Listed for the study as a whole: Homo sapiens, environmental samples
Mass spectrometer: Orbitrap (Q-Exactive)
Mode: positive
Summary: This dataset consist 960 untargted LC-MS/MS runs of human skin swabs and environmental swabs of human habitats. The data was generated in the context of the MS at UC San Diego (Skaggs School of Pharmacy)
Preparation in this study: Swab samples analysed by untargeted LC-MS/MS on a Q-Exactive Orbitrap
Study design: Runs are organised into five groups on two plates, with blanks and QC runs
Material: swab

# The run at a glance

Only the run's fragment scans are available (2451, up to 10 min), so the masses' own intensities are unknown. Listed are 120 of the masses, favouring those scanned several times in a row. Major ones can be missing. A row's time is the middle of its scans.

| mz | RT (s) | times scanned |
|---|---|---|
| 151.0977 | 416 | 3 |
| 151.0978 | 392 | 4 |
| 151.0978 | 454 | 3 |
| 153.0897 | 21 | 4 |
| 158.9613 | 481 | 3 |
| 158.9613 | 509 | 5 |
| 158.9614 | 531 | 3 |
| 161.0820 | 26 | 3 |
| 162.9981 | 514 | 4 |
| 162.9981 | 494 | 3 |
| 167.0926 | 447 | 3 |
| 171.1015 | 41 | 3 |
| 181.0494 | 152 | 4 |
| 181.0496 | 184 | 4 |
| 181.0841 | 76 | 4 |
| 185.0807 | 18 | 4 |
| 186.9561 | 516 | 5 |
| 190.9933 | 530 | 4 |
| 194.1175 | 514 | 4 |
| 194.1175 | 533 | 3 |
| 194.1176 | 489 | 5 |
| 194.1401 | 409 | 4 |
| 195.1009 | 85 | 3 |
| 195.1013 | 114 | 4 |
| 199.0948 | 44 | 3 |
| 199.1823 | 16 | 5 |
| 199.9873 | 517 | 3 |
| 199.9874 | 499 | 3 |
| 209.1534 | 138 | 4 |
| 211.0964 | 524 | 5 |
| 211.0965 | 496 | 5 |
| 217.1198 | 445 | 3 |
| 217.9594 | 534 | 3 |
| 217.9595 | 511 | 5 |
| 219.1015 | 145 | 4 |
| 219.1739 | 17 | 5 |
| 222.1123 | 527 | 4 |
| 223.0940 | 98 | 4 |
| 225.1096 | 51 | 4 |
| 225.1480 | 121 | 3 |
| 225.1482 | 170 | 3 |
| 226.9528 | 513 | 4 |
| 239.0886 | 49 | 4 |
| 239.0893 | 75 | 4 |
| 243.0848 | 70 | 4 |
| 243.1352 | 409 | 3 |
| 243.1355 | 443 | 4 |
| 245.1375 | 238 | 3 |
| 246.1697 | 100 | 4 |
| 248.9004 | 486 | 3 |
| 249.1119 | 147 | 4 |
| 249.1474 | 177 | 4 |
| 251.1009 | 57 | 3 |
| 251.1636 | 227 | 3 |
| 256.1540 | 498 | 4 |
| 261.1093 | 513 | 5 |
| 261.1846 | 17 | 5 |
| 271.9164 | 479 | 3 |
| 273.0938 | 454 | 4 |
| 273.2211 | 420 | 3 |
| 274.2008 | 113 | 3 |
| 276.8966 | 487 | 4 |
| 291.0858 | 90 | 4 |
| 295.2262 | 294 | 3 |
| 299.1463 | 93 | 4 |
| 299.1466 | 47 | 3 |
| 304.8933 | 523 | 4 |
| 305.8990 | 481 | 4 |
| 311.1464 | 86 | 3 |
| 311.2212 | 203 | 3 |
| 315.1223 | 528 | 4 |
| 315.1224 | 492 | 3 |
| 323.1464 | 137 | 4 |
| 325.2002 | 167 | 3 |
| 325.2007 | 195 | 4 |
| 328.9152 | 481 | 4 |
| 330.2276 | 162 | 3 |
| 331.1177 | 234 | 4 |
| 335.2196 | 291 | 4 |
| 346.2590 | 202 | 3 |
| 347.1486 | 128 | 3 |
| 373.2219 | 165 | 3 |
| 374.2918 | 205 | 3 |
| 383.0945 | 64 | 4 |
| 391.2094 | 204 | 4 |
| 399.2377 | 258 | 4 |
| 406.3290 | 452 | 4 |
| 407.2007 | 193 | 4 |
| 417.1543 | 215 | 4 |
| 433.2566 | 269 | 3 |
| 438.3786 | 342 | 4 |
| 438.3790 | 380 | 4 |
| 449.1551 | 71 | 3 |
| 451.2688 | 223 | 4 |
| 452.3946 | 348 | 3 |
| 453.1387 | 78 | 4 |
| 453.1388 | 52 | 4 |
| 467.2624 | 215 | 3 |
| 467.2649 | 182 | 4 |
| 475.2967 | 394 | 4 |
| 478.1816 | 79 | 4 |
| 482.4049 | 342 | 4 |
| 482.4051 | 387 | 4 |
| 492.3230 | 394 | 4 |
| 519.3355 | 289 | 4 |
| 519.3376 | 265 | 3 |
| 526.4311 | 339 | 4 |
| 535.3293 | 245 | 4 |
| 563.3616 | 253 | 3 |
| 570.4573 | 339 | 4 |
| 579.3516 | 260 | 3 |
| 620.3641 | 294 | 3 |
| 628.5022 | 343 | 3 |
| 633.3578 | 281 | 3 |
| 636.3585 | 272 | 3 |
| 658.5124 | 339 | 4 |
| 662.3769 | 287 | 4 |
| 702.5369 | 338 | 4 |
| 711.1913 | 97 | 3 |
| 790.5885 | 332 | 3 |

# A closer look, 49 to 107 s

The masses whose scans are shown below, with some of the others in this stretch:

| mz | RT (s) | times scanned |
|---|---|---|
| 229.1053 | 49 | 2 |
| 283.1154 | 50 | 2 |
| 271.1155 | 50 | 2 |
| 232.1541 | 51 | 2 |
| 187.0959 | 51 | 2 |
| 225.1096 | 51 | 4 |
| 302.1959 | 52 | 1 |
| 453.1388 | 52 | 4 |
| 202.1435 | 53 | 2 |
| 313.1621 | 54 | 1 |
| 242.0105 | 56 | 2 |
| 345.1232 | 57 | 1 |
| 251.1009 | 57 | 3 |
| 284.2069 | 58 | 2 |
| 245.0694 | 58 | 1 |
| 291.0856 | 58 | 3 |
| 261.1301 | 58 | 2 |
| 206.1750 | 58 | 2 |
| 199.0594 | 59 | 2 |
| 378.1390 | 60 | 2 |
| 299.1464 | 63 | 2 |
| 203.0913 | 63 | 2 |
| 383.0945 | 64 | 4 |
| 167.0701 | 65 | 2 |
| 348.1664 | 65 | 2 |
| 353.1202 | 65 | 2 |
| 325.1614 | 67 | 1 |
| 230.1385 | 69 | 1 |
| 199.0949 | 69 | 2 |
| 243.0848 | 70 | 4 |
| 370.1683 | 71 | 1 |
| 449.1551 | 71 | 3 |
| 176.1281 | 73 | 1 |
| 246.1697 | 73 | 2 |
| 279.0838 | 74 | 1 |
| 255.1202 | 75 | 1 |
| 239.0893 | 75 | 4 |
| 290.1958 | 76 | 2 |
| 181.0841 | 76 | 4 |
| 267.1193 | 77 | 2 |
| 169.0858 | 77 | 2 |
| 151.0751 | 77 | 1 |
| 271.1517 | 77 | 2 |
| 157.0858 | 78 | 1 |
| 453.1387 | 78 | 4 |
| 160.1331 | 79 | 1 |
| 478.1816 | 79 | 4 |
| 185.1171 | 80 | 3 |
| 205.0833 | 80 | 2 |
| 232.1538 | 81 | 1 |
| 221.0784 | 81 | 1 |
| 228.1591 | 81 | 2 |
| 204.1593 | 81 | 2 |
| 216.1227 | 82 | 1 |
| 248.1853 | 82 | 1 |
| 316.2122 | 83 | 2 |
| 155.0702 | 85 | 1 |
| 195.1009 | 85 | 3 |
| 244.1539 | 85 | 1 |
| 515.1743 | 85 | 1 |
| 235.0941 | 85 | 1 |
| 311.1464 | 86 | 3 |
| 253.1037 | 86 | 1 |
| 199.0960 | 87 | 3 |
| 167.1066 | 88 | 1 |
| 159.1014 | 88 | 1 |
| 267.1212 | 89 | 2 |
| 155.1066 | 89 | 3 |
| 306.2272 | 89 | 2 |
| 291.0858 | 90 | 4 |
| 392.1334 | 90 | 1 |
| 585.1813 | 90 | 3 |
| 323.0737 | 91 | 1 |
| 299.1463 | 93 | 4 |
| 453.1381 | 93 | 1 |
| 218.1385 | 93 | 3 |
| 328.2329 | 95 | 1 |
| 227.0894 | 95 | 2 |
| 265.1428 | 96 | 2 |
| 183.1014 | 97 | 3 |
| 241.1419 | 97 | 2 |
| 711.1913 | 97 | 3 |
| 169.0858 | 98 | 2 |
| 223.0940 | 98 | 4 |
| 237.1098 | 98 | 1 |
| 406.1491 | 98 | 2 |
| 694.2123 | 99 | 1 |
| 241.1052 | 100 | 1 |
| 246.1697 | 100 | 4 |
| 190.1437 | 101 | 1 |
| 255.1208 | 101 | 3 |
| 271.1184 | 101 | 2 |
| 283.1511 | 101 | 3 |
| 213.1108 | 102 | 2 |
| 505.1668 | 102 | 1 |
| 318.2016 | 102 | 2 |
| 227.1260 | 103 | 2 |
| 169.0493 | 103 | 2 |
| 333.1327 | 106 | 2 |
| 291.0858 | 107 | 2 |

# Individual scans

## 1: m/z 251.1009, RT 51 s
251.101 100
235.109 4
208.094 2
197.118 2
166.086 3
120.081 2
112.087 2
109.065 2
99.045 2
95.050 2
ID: Ion formula probably C10H16N2NaO4+. Another ion of the same compound would help confirm this.

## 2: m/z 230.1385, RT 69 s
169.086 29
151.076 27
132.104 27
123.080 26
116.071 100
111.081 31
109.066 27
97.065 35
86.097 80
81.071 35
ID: Ion formula C11H20NO4+; adduct and structure open.
Annotated peaks: 169.086 C9H13O3+ loss of C2H7NO; 151.076 C9H11O2+; 111.081 C7H11O+; 97.065 C6H9O+; 81.071 C6H9+

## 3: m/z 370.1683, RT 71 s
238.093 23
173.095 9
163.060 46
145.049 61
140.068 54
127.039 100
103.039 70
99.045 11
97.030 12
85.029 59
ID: Ion formula C14H28NO10+; adduct and structure open. Likely class: Saccharolipids.
Annotated peaks: 238.093 C8H16NO7+; 163.060 C6H11O5+; 145.049 C6H9O4+; 127.039 C6H7O3+; 103.039 C4H7O3+; 85.029 C4H5O2+

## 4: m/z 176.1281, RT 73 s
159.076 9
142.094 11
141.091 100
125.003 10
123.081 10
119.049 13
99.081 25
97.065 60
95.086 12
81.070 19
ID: Ion C8H18NO3+, likely [M+NH4]+ of C8H14O3; structure open.
Annotated peaks: 141.091 C8H13O2+ loss of H2O + NH3; 99.081 C6H11O+ loss of C2H7NO2; 97.065 C6H9O+; 95.086 C7H11+; 81.070 C6H9+
Candidates for C8H14O3 [M+NH4]+, with the chance of each: 5-ethyl-5-[(1R)-1-hydroxyethyl]oxolan-2-one, CCC1(C(C)O)CCC(=O)O1: 0.05; 4-ethyl-5-oxohexanoic acid, CCC(CCC(=O)O)C(C)=O: 0.05; 6-(1-hydroxyethyl)-5-methyloxan-2-one, CC(O)C1OC(=O)CCC1C: 0.04; other: 0.86

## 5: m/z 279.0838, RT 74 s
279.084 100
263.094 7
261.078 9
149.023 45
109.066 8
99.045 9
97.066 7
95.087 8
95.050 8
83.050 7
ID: Ion formula C12H16NaO6+; adduct and structure open. Another ion of the same compound would help confirm this.
Annotated peaks: 279.084 C12H16NaO6+ (precursor); 149.023 C8H5O3+; 95.050 C6H7O+; 83.050 C5H7O+

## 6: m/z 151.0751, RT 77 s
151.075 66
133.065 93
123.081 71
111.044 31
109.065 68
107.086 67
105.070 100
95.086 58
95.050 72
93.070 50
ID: Ion formula C9H11O2+; adduct and structure open.
Annotated peaks: 151.075 C9H11O2+ (precursor); 133.065 C9H9O+ loss of H2O; 111.044 C6H7O2+ loss of C3H4; 109.065 C7H9O+ loss of C2H2O; 107.086 C8H11+ loss of CO2; 105.070 C8H9+ loss of CH2O2; 95.086 C7H11+ loss of C2O2; 95.050 C6H7O+ loss of C3H4O; 93.070 C7H9+ loss of C2H2O2

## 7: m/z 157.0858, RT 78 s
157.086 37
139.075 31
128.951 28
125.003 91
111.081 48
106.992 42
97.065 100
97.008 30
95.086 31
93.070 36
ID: Ion C8H13O3+, likely [M+H]+ of C8H12O3; structure open.

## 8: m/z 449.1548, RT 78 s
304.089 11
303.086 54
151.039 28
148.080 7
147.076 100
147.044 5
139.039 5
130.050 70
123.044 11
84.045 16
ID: Ion C21H25N2O9+, likely [M+H]+ of C21H24N2O9; structure open.
Annotated peaks: 303.086 C16H15O6+; 151.039 C8H7O3+; 147.076 C5H11N2O3+; 147.044 C9H7O2+; 139.039 C7H7O3+; 130.050 C5H8NO3+; 123.044 C7H7O2+; 84.045 C4H6NO+
Candidates for C21H24N2O9 [M+H]+, with the chance of each: NC(=O)CCC(NCc1c(O)cc(O)c2c1OC(c1ccc(O)c(O)c1)C(O)C2)C(=O)O (in silico): 0.15; other: 0.85

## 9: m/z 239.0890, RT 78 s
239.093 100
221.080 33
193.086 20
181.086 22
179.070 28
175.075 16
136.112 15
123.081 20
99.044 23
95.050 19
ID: Ion formula probably C12H15O5+.
Annotated peaks: 239.093 C12H15O5+ (precursor); 221.080 C12H13O4+ loss of H2O; 193.086 C11H13O3+ loss of CH2O2; 181.086 C10H13O3+ loss of C2H2O2; 179.070 C10H11O3+ loss of C2H4O2; 175.075 C11H11O2+ loss of CH2O2 + H2O; 99.044 C5H7O2+; 95.050 C6H7O+

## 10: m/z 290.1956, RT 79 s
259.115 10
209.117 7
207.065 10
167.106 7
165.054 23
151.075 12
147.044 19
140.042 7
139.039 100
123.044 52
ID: Ion formula probably C14H28NO5+. A better scan would help confirm this.
Annotated peaks: 209.117 C12H17O3+; 151.075 C9H11O2+; 147.044 C9H7O2+; 139.039 C7H7O3+; 123.044 C7H7O2+

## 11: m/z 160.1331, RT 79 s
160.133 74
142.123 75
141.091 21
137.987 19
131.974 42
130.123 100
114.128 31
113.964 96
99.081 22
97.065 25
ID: Ion formula C8H18NO2+; adduct and structure open.
Annotated peaks: 160.133 C8H18NO2+ (precursor); 142.123 C8H16NO+ loss of H2O; 130.123 C7H16NO+ loss of CH2O; 114.128 C7H16N+ loss of CH2O2; 99.081 C6H11O+ loss of C2H7NO; 97.065 C6H9O+

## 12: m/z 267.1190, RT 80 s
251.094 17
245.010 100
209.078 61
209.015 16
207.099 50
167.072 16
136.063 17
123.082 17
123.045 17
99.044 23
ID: Precursor loses C2H4O2 to 207.099. Fragments with one fitting formula: 99.044 C5H7O2+.

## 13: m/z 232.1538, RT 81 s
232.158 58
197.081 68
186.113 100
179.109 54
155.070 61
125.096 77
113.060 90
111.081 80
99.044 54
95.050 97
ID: Precursor loses C2H6O to 186.113. Tentative formulas, best first: C11H22NO4+, score 0.71. The first would be C11H21NO4 as [M+H]+. Assuming C11H22NO4+: fragment formulas: 186.113 C9H16NO3+, 155.070 C8H11O3+, 113.060 C6H9O2+, 111.081 C7H11O+, 99.044 C5H7O2+, 95.050 C6H7O+.

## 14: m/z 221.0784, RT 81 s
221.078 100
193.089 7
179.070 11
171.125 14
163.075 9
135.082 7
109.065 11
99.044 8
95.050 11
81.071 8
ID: Ion C10H14NaO4+, likely [M+Na]+ of C10H14O4; structure open.

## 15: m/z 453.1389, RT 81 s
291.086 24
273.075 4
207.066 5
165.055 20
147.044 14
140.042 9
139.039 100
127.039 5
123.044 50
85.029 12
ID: Tentatively Catechin 7-O-glucopyranoside, OCC1OC(Oc2cc(O)c3c(c2)OC(c2ccc(O)c(O)c2)C(O)C3)C(O)C(O)C1O or a related isomer (C21H24O11, [M+H]+). Likely class: Flavonoids.
Annotated peaks: 291.086 C15H15O6+; 273.075 C15H13O5+; 207.066 C11H11O4+; 165.055 C9H9O3+; 147.044 C9H7O2+; 139.039 C7H7O3+; 127.039 C6H7O3+; 123.044 C7H7O2+; 85.029 C4H5O2+

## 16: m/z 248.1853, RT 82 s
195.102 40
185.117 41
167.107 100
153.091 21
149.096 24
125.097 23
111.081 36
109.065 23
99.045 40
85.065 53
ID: Ion C12H26NO4+, likely [M+NH4]+ of C12H22O4; structure open.
Annotated peaks: 185.117 C10H17O3+; 167.107 C10H15O2+; 111.081 C7H11O+; 109.065 C7H9O+; 99.045 C5H7O2+; 85.065 C5H9O+

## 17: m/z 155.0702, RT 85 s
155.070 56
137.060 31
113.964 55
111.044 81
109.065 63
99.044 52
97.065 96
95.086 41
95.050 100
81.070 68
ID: Ion formula C8H11O3+; adduct and structure open.
Annotated peaks: 155.070 C8H11O3+ (precursor); 137.060 C8H9O2+ loss of H2O; 111.044 C6H7O2+ loss of C2H4O; 109.065 C7H9O+ loss of CH2O2; 99.044 C5H7O2+ loss of C3H4O; 97.065 C6H9O+ loss of C2H2O2; 95.050 C6H7O+ loss of C2H4O2; 81.070 C6H9+ loss of C2H2O3

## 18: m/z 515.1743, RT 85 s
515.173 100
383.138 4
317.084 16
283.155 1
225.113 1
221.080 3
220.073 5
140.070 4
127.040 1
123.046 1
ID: Ion formula probably C21H32NaO13+. A better scan would help confirm this.
Annotated peaks: 515.173 C21H32NaO13+ (precursor); 317.084 C11H18NaO9+; 283.155 C15H23O5+; 225.113 C12H17O4+; 220.073 C12H12O4+•; 127.040 C6H7O3+
Candidates for C21H32O13 [M+Na]+, with the chance of each: COc1cc(COC2OC(COC3OCC(O)(CO)C3O)C(O)C(O)C2O)cc(OC)c1OC: 0.20; other: 0.80

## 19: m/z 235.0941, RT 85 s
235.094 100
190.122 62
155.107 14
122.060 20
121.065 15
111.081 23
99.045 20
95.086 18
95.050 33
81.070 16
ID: Fragments with one fitting formula: 121.065 C8H9O+, 111.081 C7H11O+, 99.045 C5H7O2+, 95.086 C7H11+, 95.050 C6H7O+, 81.070 C6H9+.

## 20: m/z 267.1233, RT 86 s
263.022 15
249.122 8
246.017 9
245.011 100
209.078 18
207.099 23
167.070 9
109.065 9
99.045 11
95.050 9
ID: Fragments with one fitting formula: 109.065 C7H9O+, 99.045 C5H7O2+, 95.050 C6H7O+.

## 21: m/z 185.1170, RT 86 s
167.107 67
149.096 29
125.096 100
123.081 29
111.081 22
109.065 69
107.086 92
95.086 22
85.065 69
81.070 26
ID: Level 3: related to the [M+H]+ ion of 6-[(2Z)-pent-2-en-1-yl]oxan-2-one, CCC=CCC1CCCC(=O)O1, with +O (+15.9949 Da). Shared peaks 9, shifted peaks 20. So [M+H]+ of C10H16O3. Treat the relationship as a lead only.
Annotated peaks: 167.107 C10H15O2+ loss of H2O; 111.081 C7H11O+ loss of C3H6O2; 109.065 C7H9O+ loss of C3H8O2; 107.086 C8H11+ loss of C2H6O3; 95.086 C7H11+ loss of C3H6O3; 85.065 C5H9O+; 81.070 C6H9+

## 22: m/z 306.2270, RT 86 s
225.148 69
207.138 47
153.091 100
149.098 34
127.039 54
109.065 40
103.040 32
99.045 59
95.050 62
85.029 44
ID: Ion formula probably C15H32NO5+.
Annotated peaks: 225.148 C13H21O3+; 207.138 C13H19O2+; 127.039 C6H7O3+; 109.065 C7H9O+; 99.045 C5H7O2+; 95.050 C6H7O+; 85.029 C4H5O2+

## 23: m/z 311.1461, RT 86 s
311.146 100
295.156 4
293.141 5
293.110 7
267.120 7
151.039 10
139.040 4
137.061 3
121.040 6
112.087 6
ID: Ion formula probably C14H24NaO6+.

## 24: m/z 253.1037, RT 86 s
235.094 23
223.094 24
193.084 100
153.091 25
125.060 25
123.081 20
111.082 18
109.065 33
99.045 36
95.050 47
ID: Precursor loses H2O to 235.094, CH2O to 223.094, C2H4O2 to 193.084. Fragments with one fitting formula: 125.060 C7H9O2+, 109.065 C7H9O+, 99.045 C5H7O2+, 95.050 C6H7O+.

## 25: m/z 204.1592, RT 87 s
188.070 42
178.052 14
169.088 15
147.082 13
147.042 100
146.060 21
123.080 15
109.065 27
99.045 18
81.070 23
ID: Ion formula probably C10H22NO3+. Much of the strong signal is not assigned to this ion.

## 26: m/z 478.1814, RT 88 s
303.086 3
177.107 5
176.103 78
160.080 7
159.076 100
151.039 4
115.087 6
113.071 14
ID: Fragments with one fitting formula: 159.076 C6H11N2O3+, 115.087 C5H11N2O+, 113.071 C5H9N2O+.

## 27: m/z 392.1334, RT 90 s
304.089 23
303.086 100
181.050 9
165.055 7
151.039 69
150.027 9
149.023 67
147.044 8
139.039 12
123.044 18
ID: Ion C19H22NO8+, likely [M+NH4]+ of C19H18O8; structure open.
Annotated peaks: 303.086 C16H15O6+ loss of C3H7NO2; 181.050 C9H9O4+; 165.055 C9H9O3+; 151.039 C8H7O3+; 149.023 C8H5O3+; 147.044 C9H7O2+; 139.039 C7H7O3+; 123.044 C7H7O2+

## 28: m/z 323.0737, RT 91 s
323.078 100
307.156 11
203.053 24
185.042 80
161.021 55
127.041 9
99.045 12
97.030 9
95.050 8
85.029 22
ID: Precursor loses C6H10O5 to 161.021. Fragments with one fitting formula: 85.029 C4H5O2+.

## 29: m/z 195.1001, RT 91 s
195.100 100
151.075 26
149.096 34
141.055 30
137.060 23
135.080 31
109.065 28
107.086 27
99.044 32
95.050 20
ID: Fragments with one fitting formula: 109.065 C7H9O+, 107.086 C8H11+, 99.044 C5H7O2+, 95.050 C6H7O+.

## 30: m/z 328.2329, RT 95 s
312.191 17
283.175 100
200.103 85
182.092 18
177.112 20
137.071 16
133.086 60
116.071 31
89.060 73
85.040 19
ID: Ion formula probably C14H34NO7+. A better scan would help confirm this.
Annotated peaks: 283.175 C12H27O7+ loss of C2H7N; 177.112 C8H17O4+; 89.060 C4H9O2+

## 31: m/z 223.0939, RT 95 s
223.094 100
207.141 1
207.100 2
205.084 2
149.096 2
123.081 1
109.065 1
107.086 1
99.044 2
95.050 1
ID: Ion C10H16NaO4+, likely [M+Na]+ of C10H16O4; structure open.
Annotated peaks: 223.094 C10H16NaO4+ (precursor); 205.084 C10H14NaO3+ loss of H2O; 109.065 C7H9O+; 107.086 C8H11+; 99.044 C5H7O2+; 95.050 C6H7O+

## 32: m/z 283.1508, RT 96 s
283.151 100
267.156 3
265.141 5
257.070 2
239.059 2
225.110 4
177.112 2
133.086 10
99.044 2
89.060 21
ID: Ion formula probably C13H24NaO5+. A better scan would help confirm this.
Annotated peaks: 283.151 C13H24NaO5+ (precursor); 265.141 C13H22NaO4+ loss of H2O; 225.110 C10H18NaO4+ loss of C3H6O; 177.112 C8H17O4+; 99.044 C5H7O2+; 89.060 C4H9O2+

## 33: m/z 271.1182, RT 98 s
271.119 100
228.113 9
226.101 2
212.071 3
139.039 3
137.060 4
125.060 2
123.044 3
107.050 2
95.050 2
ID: Precursor loses HNCO to 228.113, C6H10O4 to 125.060. Fragments with one fitting formula: 125.060 C7H9O2+, 123.044 C7H7O2+, 107.050 C7H7O+, 95.050 C6H7O+.

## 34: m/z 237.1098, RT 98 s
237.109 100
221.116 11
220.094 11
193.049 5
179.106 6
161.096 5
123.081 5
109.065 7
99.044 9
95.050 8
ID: Ion C11H18NaO4+, likely [M+Na]+ of C11H18O4; structure open. A better scan would help confirm this.
Annotated peaks: 237.109 C11H18NaO4+ (precursor); 179.106 C11H15O2+; 161.096 C11H13O+; 109.065 C7H9O+; 99.044 C5H7O2+; 95.050 C6H7O+

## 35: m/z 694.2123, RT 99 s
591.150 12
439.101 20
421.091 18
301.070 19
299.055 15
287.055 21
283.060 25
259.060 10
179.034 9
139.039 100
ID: Tentative formulas, best first: C35H36NO14+, score 0.44.

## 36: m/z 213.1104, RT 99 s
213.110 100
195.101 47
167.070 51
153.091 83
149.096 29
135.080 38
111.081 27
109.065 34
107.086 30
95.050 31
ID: Ion formula probably C9H18NaO4+. The call may need more than this one scan.
Annotated peaks: 213.110 C9H18NaO4+ (precursor); 111.081 C7H11O+; 109.065 C7H9O+; 107.086 C8H11+; 95.050 C6H7O+

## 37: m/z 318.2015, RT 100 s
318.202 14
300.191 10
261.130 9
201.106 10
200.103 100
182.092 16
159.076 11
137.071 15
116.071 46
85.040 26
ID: Ion formula probably C14H28N3O5+.
Annotated peaks: 318.202 C14H28N3O5+ (precursor); 300.191 C14H26N3O4+ loss of H2O; 200.103 C8H14N3O3+; 159.076 C6H11N2O3+; 137.071 C7H9N2O+; 116.071 C5H10NO2+; 85.040 C3H5N2O+

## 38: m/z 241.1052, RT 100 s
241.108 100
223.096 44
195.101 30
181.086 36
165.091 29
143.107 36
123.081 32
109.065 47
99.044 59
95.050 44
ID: Ion formula probably C12H17O5+.
Annotated peaks: 241.108 C12H17O5+ (precursor); 223.096 C12H15O4+ loss of H2O; 195.101 C11H15O3+ loss of CH2O2; 181.086 C10H13O3+ loss of C2H4O2; 165.091 C10H13O2+ loss of C2H4O3; 143.107 C8H15O2+ loss of C4H2O3; 109.065 C7H9O+; 99.044 C5H7O2+; 95.050 C6H7O+

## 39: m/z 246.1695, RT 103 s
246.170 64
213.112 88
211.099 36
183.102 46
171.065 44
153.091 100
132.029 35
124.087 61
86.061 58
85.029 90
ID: Ion formula probably C12H24NO4+.
Annotated peaks: 246.170 C12H24NO4+ (precursor); 183.102 C10H15O3+; 132.029 C4H6NO4+; 86.061 C4H8NO+; 85.029 C4H5O2+

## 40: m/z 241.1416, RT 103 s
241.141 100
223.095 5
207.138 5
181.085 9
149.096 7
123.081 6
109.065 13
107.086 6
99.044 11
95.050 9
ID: Ion formula probably C11H22NaO4+. A better scan would help confirm this.
Annotated peaks: 241.141 C11H22NaO4+ (precursor); 109.065 C7H9O+; 107.086 C8H11+; 99.044 C5H7O2+; 95.050 C6H7O+

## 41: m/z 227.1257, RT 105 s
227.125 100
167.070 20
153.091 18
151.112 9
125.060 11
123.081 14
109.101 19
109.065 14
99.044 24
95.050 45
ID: Ion formula C10H20NaO4+; adduct and structure open. May be an in-source fragment.
Annotated peaks: 227.125 C10H20NaO4+ (precursor); 151.112 C10H15O+; 125.060 C7H9O2+; 109.101 C8H13+; 109.065 C7H9O+; 99.044 C5H7O2+; 95.050 C6H7O+

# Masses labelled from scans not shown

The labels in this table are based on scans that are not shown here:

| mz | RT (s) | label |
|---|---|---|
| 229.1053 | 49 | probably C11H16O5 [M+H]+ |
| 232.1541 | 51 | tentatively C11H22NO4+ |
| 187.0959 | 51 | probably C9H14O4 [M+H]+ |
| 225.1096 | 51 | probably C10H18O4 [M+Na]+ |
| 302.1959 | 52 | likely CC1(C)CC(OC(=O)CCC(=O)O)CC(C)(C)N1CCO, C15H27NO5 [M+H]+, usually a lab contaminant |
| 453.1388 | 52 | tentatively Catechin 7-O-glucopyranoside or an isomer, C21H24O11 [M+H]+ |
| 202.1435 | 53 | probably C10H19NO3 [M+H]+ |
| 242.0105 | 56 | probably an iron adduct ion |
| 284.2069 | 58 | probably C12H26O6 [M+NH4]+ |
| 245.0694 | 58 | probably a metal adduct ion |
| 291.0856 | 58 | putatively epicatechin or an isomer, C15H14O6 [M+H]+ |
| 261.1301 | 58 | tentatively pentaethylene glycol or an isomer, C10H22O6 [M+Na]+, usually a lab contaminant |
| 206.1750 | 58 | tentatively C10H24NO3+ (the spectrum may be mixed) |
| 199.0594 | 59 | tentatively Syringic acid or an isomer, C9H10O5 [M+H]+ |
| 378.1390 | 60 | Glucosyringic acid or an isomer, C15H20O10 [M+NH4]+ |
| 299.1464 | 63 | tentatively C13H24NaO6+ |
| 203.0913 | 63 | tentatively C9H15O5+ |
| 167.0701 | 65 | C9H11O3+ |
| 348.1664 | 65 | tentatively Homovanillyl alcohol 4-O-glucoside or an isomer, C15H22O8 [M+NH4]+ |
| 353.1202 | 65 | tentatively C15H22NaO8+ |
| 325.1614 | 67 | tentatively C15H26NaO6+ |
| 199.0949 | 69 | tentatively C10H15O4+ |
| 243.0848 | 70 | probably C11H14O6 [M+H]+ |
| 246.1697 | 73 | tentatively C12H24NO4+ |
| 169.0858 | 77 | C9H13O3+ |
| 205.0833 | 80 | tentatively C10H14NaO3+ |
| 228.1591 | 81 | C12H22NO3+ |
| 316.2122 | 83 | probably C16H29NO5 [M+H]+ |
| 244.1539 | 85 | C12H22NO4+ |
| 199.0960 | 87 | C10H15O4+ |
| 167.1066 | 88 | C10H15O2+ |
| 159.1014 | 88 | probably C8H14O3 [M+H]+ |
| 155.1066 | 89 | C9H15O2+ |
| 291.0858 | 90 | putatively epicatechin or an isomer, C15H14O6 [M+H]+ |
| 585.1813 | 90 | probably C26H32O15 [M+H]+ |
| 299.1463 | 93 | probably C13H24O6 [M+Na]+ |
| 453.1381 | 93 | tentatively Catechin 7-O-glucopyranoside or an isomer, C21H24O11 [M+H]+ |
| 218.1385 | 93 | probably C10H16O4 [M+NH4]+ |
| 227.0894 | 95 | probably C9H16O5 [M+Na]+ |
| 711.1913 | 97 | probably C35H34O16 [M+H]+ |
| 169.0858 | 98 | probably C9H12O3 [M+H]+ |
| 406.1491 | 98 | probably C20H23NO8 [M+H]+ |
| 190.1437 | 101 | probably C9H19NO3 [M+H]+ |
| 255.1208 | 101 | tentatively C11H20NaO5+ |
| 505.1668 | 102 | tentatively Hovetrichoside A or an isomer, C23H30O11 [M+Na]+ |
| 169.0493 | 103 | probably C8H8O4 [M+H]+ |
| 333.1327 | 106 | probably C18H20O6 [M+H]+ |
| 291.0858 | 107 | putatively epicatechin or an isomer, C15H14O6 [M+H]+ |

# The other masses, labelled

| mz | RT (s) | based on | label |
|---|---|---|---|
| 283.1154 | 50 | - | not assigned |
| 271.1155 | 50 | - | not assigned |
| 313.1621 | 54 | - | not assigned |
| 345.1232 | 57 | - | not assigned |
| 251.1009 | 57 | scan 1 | tentatively C10H16N2NaO4+ |
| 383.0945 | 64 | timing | probably [M+Na]+ of the molecule that gives 378.1390 (Glucosyringic acid or an isomer) |
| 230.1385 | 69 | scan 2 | C11H20NO4+ |
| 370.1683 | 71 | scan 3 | C14H28NO10+ |
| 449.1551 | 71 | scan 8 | probably C21H24N2O9 [M+H]+ |
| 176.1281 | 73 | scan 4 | probably C8H14O3 [M+NH4]+ |
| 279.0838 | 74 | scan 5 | probably C12H16NaO6+ |
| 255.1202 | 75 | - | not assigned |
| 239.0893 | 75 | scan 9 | tentatively C12H15O5+ |
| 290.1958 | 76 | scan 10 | tentatively C14H28NO5+ |
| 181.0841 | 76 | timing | probably [M+Na]+ of the molecule that gives 176.1281 (C8H14O3) |
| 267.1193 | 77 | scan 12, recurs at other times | not assigned (perhaps background, or a peak's tail) |
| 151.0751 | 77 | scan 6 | C9H11O2+ |
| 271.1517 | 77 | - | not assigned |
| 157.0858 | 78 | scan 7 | probably C8H12O3 [M+H]+ |
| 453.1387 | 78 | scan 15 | tentatively Catechin 7-O-glucopyranoside or an isomer, C21H24O11 [M+H]+ |
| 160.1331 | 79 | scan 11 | C8H18NO2+ |
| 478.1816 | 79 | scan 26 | not assigned |
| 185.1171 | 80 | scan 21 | probably C10H16O3 [M+H]+ |
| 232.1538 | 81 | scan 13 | not assigned |
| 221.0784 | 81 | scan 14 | probably C10H14O4 [M+Na]+ |
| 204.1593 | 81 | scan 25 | tentatively C10H22NO3+ (the spectrum may be mixed) |
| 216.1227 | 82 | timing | probably [M+NH4]+ of the molecule that gives 221.0784 (C10H14O4) |
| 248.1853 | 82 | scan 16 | probably C12H22O4 [M+NH4]+ |
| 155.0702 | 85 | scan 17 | C8H11O3+ |
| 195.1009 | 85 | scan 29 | not assigned |
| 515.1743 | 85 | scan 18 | tentatively C21H32NaO13+ |
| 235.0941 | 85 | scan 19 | not assigned |
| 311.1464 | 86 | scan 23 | tentatively C14H24NaO6+ |
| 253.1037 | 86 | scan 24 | not assigned |
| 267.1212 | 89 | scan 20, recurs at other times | not assigned (perhaps background, or a peak's tail) |
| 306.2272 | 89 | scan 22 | tentatively C15H32NO5+ |
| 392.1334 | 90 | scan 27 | probably C19H18O8 [M+NH4]+ |
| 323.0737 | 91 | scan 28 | not assigned |
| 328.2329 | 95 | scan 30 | tentatively C14H34NO7+ |
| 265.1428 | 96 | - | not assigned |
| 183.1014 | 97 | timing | probably [M+H-H2O]+ of the molecule that gives 218.1385 (C10H16O4) |
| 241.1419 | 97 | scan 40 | tentatively C11H22NaO4+ |
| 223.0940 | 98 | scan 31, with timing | probably [M+Na]+ of the molecule that gives 218.1385 (C10H16O4) |
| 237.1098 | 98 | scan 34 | probably C11H18O4 [M+Na]+ |
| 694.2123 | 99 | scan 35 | not assigned |
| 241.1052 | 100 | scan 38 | tentatively C12H17O5+ |
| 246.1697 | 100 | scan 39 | tentatively C12H24NO4+ |
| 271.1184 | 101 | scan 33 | not assigned |
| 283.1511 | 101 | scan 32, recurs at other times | tentatively C13H24NaO5+ (perhaps background, or a peak's tail) |
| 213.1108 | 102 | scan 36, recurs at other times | tentatively C9H18NaO4+ (perhaps background, or a peak's tail) |
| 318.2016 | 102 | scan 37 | tentatively C14H28N3O5+ |
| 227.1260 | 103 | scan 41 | probably C10H20NaO4+ |

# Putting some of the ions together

- At 60 s, 2 masses probably come from one molecule, Glucosyringic acid or an isomer (C15H20O10): 378.1390 [M+NH4]+ and 383.0945 [M+Na]+.
- At 73 s, 2 masses probably come from one molecule, C8H14O3: 176.1281 [M+NH4]+ and 181.0841 [M+Na]+.
- At 81 s, 2 masses probably come from one molecule, C10H14O4: 221.0784 [M+Na]+ and 216.1227 [M+NH4]+.
- At 93 s, 3 masses probably come from one molecule, C10H16O4: 218.1385 [M+NH4]+, 223.0940 [M+Na]+ and 183.1014 [M+H-H2O]+.